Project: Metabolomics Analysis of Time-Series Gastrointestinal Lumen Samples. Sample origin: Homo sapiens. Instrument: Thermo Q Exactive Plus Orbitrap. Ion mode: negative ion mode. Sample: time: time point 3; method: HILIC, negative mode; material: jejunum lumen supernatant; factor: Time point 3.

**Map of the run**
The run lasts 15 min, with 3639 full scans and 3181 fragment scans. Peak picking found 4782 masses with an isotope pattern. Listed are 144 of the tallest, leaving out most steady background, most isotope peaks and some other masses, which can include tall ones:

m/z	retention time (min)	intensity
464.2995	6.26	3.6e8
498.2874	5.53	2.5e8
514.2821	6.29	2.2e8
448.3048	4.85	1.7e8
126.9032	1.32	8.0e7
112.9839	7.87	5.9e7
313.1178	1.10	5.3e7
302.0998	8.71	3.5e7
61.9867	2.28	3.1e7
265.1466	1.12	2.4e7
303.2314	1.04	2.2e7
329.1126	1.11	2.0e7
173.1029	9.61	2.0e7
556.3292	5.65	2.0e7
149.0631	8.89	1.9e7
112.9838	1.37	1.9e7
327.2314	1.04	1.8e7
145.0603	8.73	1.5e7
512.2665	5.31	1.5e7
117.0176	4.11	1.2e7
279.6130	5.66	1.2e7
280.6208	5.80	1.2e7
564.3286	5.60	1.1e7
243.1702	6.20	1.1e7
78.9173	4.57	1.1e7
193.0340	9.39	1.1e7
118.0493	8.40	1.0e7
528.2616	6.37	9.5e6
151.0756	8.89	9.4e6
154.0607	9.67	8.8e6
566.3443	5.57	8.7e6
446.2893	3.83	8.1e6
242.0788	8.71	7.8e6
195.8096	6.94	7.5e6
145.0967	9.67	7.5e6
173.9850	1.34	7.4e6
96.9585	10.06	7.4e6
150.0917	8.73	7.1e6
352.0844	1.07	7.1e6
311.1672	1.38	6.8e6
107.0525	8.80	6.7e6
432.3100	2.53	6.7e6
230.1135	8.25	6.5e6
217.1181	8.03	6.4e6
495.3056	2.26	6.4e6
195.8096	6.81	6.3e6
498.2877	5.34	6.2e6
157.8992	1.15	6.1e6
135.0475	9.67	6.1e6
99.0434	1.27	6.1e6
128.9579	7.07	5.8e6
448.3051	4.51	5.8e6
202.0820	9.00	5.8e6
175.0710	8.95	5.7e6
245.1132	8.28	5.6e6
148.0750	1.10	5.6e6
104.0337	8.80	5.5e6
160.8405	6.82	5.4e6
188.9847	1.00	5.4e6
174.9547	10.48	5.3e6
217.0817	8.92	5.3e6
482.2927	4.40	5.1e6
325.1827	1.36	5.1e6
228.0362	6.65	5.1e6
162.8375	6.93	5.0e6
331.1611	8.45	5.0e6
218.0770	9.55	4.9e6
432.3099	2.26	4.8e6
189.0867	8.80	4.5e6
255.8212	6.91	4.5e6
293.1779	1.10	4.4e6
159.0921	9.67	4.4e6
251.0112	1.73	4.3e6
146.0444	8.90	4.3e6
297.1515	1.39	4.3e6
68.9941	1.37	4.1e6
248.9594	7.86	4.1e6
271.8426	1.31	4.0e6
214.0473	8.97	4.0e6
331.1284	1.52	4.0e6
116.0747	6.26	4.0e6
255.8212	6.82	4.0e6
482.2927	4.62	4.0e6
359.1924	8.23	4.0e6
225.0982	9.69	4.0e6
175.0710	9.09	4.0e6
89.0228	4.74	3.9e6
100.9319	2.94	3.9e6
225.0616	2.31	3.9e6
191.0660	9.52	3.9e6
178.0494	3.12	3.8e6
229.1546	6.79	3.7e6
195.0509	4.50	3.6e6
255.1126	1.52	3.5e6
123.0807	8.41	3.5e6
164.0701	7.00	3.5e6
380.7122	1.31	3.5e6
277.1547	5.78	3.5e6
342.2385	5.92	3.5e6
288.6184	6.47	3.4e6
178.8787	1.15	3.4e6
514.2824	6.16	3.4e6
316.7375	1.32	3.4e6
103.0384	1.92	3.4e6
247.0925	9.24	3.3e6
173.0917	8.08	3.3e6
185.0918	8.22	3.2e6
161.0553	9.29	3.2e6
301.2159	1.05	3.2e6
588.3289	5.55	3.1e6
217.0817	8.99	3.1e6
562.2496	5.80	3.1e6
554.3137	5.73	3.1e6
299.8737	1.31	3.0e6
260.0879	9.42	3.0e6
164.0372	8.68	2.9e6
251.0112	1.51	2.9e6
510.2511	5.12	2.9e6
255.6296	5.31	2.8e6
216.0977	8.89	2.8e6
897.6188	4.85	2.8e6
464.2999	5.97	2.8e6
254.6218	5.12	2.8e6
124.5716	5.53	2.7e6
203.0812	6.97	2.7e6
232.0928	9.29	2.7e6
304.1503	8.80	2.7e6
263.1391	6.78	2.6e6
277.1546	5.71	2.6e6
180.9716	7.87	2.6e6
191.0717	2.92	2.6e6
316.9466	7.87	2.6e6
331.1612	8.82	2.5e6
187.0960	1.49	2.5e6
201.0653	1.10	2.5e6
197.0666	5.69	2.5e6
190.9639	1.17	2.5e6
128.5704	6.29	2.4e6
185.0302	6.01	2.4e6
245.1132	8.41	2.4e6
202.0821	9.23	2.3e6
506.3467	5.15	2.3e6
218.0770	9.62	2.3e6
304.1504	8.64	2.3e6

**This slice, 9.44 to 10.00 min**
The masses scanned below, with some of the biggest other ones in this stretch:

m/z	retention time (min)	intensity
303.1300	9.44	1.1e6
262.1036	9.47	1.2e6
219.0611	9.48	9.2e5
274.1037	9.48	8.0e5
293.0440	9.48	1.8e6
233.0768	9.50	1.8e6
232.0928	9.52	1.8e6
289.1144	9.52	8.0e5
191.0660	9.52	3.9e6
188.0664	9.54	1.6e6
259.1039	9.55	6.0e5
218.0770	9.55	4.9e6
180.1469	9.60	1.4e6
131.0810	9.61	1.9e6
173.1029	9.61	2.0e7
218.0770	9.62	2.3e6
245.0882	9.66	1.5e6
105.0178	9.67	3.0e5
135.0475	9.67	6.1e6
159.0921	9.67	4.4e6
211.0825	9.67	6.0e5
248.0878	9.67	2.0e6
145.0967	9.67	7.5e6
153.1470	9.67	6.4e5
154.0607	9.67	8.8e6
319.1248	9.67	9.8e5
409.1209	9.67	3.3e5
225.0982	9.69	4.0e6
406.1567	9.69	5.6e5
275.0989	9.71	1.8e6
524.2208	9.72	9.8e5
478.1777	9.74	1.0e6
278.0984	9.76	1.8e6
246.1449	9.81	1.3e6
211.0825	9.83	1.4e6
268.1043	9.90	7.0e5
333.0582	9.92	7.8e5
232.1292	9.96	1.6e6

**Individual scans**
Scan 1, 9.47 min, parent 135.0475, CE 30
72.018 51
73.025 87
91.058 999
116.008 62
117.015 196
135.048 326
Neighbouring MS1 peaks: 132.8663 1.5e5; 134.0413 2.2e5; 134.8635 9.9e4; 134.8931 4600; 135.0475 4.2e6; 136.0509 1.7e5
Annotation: Losses from the precursor: CO2 to 91.058. Formula candidates: C5H11O2S- 0.18. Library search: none.

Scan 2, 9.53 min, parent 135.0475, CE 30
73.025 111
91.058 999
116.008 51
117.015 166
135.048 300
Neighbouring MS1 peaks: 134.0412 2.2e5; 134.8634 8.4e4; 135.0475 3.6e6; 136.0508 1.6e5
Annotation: Losses from the precursor: CO2 to 91.058. Formula candidates: C5H11O2S- 0.14. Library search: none.

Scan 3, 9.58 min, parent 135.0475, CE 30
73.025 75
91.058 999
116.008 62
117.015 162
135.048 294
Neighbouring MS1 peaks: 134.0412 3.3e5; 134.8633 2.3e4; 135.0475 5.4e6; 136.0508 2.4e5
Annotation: Losses from the precursor: CO2 to 91.058. Formula candidates: C5H11O2S- 0.10. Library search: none.

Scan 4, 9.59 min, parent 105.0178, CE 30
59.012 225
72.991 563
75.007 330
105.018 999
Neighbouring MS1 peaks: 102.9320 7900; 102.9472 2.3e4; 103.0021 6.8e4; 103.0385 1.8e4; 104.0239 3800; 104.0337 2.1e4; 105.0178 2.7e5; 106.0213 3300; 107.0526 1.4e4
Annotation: Best ion formula, uncertain: C3H5O4-.
Assigned peaks: m/z 59.012 C2H3O2- loss of CH2O2 | m/z 72.991 C2HO3- loss of CH4O | m/z 75.007 C2H3O3- loss of CH2O | m/z 105.018 C3H5O4- precursor

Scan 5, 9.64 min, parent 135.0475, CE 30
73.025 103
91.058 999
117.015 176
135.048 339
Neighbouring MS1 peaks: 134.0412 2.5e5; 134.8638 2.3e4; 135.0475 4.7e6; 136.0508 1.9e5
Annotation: Losses from the precursor: CO2 to 91.058. Formula candidates: C5H11O2S- 0.11. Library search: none.

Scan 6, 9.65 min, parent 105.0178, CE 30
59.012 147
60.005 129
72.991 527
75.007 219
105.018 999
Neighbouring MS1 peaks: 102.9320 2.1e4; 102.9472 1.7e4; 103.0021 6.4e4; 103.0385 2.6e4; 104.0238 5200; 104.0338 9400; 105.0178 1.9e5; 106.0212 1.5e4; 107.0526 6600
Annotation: Best ion formula, uncertain: C3H5O4-.
Assigned peaks: m/z 59.012 C2H3O2- loss of CH2O2 | m/z 72.991 C2HO3- loss of CH4O | m/z 75.007 C2H3O3- loss of CH2O | m/z 105.018 C3H5O4- precursor

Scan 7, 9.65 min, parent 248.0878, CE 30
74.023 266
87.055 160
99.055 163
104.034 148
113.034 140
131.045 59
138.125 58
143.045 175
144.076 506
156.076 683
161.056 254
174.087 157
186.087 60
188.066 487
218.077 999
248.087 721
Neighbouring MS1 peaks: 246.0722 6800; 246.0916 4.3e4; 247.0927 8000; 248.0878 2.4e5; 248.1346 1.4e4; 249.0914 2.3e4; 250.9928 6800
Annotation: Composition C8H14N3O6-; not identified further. Class: Polypeptides.
Assigned peaks: m/z 74.023 C2H4NO2- loss of C6H10N2O4 | m/z 87.055 C3H7N2O- loss of C5H7NO5 | m/z 99.055 C4H7N2O- loss of C4H7NO5 | m/z 104.034 C3H6NO3- loss of C5H8N2O3 | m/z 113.034 C4H5N2O2- loss of C4H9NO4 | m/z 131.045 C4H7N2O3- loss of C4H7NO3 | m/z 143.045 C5H7N2O3- loss of C3H7NO3 | m/z 144.076 C5H10N3O2- loss of C3H4O4 | m/z 156.076 C6H10N3O2- loss of C2H4O4 | m/z 161.056 C5H9N2O4- loss of C3H5NO2 | m/z 174.087 C6H12N3O3- loss of C2H2O3 | m/z 186.087 C7H12N3O3- loss of CH2O3 | m/z 188.066 C6H10N3O4- loss of C2H4O2 | m/z 218.077 C7H12N3O5- loss of CH2O | m/z 248.087 C8H14N3O6- precursor

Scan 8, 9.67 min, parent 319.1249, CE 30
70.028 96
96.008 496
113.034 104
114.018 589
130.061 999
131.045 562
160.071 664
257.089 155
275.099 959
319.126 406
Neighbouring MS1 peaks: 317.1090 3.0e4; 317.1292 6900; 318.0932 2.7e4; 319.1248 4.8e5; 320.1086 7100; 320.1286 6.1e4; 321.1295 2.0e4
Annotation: Ion C11H19N4O7-, likely [M-H]- of C11H20N4O7; structure open. Class: Polypeptides.
Chance of each structure for C11H20N4O7 [M-H]-: Ser-Thr-Asn, CC(O)C(NC(=O)C(N)CO)C(=O)NC(CC(N)=O)C(=O)O, p=44% | Thr-Ser-Asn, CC(O)C(N)C(=O)NC(CO)C(=O)NC(CC(N)=O)C(=O)O, p=4% | other, p=52%
Assigned peaks: m/z 70.028 C3H4NO- | m/z 96.008 C4H2NO2- | m/z 113.034 C4H5N2O2- | m/z 114.018 C4H4NO3- | m/z 130.061 C4H8N3O2- loss of C7H11NO5 | m/z 131.045 C4H7N2O3- loss of C7H12N2O4 | m/z 160.071 C5H10N3O3- loss of C6H9NO4 | m/z 319.126 C11H19N4O7- precursor

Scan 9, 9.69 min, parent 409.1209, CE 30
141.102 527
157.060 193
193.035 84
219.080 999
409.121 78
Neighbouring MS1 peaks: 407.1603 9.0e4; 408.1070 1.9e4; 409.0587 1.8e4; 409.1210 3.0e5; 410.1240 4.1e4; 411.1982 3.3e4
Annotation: Formula candidates: C18H21N2O9- 0.18; C22H21N2O4S- 0.15. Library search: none.

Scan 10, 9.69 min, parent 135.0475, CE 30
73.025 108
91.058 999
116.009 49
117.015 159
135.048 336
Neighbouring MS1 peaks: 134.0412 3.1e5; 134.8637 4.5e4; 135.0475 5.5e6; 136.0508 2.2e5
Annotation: Losses from the precursor: CO2 to 91.058. Formula candidates: C5H11O2S- 0.16. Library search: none.

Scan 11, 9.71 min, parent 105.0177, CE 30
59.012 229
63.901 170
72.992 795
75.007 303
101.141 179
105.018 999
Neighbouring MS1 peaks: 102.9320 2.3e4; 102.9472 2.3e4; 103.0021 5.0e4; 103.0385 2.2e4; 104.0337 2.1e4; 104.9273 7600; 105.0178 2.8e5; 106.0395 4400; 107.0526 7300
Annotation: Best ion formula, uncertain: C3H5O4-.
Assigned peaks: m/z 59.012 C2H3O2- loss of CH2O2 | m/z 72.992 C2HO3- loss of CH4O | m/z 75.007 C2H3O3- loss of CH2O | m/z 105.018 C3H5O4- precursor

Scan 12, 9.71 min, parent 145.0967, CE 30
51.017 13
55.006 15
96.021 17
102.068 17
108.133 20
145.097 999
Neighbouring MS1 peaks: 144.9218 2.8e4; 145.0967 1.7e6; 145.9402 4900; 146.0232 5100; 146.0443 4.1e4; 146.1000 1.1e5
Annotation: Best ion formula, uncertain: C6H13N2O2-.

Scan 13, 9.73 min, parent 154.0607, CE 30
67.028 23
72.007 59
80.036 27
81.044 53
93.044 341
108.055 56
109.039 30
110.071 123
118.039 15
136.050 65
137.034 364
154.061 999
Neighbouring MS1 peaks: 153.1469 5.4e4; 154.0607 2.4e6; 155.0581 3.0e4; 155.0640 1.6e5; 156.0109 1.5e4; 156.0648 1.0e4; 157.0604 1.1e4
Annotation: Level 2: histidine | C6H9N3O2 | [M-H]- | NC(Cc1c[nH]cn1)C(=O)O. Compound class: Organic acids and derivatives / Carboxylic acids and derivatives.
Assigned peaks: m/z 67.028 C3H3N2- loss of C3H5NO2 | m/z 72.007 C2H2NO2- loss of C4H6N2 | m/z 81.044 C4H5N2- loss of C2H3NO2 | m/z 93.044 C5H5N2- loss of CH3NO2 | m/z 108.055 C5H6N3- loss of CH2O2 | m/z 109.039 C5H5N2O- loss of CH3NO | m/z 110.071 C5H8N3- loss of CO2 | m/z 118.039 C6H4N3- loss of 2 H2O | m/z 136.050 C6H6N3O- loss of H2O | m/z 137.034 C6H5N2O2- loss of NH3 | m/z 154.061 C6H8N3O2- precursor

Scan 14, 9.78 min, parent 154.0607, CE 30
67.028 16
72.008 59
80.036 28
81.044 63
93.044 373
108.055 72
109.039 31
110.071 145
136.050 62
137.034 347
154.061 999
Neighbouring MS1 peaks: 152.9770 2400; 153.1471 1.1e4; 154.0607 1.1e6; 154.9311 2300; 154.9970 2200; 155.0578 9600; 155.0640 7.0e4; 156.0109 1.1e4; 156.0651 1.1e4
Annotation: Putatively histidine (C6H9N3O2, [M-H]-): NC(Cc1c[nH]cn1)C(=O)O.
Assigned peaks: m/z 67.028 C3H3N2- loss of C3H5NO2 | m/z 72.008 C2H2NO2- loss of C4H6N2 | m/z 81.044 C4H5N2- loss of C2H3NO2 | m/z 93.044 C5H5N2- loss of CH3NO2 | m/z 108.055 C5H6N3- loss of CH2O2 | m/z 109.039 C5H5N2O- loss of CH3NO | m/z 110.071 C5H8N3- loss of CO2 | m/z 136.050 C6H6N3O- loss of H2O | m/z 137.034 C6H5N2O2- loss of NH3 | m/z 154.061 C6H8N3O2- precursor

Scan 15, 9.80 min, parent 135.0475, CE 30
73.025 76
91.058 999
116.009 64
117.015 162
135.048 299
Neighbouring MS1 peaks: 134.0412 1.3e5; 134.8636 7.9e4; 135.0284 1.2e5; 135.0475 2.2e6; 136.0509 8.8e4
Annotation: Losses from the precursor: CO2 to 91.058. Formula candidates: C5H11O2S- 0.10. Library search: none.

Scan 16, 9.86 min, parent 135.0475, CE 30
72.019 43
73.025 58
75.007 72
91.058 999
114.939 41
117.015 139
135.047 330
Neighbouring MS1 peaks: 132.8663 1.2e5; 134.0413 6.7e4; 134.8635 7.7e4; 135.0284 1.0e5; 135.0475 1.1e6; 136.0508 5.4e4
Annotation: Losses from the precursor: CO2 to 91.058. Formula: undetermined. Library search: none.

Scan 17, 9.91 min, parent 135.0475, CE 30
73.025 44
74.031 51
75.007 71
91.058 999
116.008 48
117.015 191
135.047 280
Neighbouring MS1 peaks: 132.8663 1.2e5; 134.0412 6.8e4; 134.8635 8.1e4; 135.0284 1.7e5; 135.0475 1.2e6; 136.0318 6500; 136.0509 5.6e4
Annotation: Losses from the precursor: CO2 to 91.058. Formula candidates: C5H11O2S- 0.09. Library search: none.

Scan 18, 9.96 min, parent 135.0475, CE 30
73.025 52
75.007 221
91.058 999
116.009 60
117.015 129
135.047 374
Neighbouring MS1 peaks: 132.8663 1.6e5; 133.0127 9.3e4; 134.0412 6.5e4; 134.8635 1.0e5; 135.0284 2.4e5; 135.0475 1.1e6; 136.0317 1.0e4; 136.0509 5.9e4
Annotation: Losses from the precursor: CO2 to 91.058. Formula candidates: C5H11O2S- 0.11. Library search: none.

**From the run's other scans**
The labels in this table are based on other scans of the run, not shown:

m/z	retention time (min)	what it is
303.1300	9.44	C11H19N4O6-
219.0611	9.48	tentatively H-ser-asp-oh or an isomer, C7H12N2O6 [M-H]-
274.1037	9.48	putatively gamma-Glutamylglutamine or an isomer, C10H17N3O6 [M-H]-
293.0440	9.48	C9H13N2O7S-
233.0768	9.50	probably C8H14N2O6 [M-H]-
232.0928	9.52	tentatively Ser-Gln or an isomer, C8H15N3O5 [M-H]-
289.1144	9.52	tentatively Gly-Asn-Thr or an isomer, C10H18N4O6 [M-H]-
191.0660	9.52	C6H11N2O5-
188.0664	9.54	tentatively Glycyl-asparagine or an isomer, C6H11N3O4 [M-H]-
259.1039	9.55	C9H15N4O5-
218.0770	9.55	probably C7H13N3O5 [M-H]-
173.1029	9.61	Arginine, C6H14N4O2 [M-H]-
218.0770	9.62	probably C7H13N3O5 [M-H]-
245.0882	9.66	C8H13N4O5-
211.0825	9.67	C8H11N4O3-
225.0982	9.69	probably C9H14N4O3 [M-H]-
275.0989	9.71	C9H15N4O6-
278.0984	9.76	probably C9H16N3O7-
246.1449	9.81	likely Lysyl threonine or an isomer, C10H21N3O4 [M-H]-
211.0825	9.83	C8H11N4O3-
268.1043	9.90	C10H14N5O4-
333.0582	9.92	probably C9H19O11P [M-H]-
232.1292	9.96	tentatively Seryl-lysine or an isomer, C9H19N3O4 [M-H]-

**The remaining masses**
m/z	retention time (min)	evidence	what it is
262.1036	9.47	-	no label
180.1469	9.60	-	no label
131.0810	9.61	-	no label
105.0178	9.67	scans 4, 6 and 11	tentatively C3H5O4-
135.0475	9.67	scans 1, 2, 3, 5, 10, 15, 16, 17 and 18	no label
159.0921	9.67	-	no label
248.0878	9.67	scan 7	C8H14N3O6-
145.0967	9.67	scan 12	tentatively C6H13N2O2-
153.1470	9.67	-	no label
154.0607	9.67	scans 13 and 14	putatively histidine, C6H9N3O2 [M-H]-
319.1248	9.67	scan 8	probably C11H20N4O7 [M-H]-
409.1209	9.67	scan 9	no label
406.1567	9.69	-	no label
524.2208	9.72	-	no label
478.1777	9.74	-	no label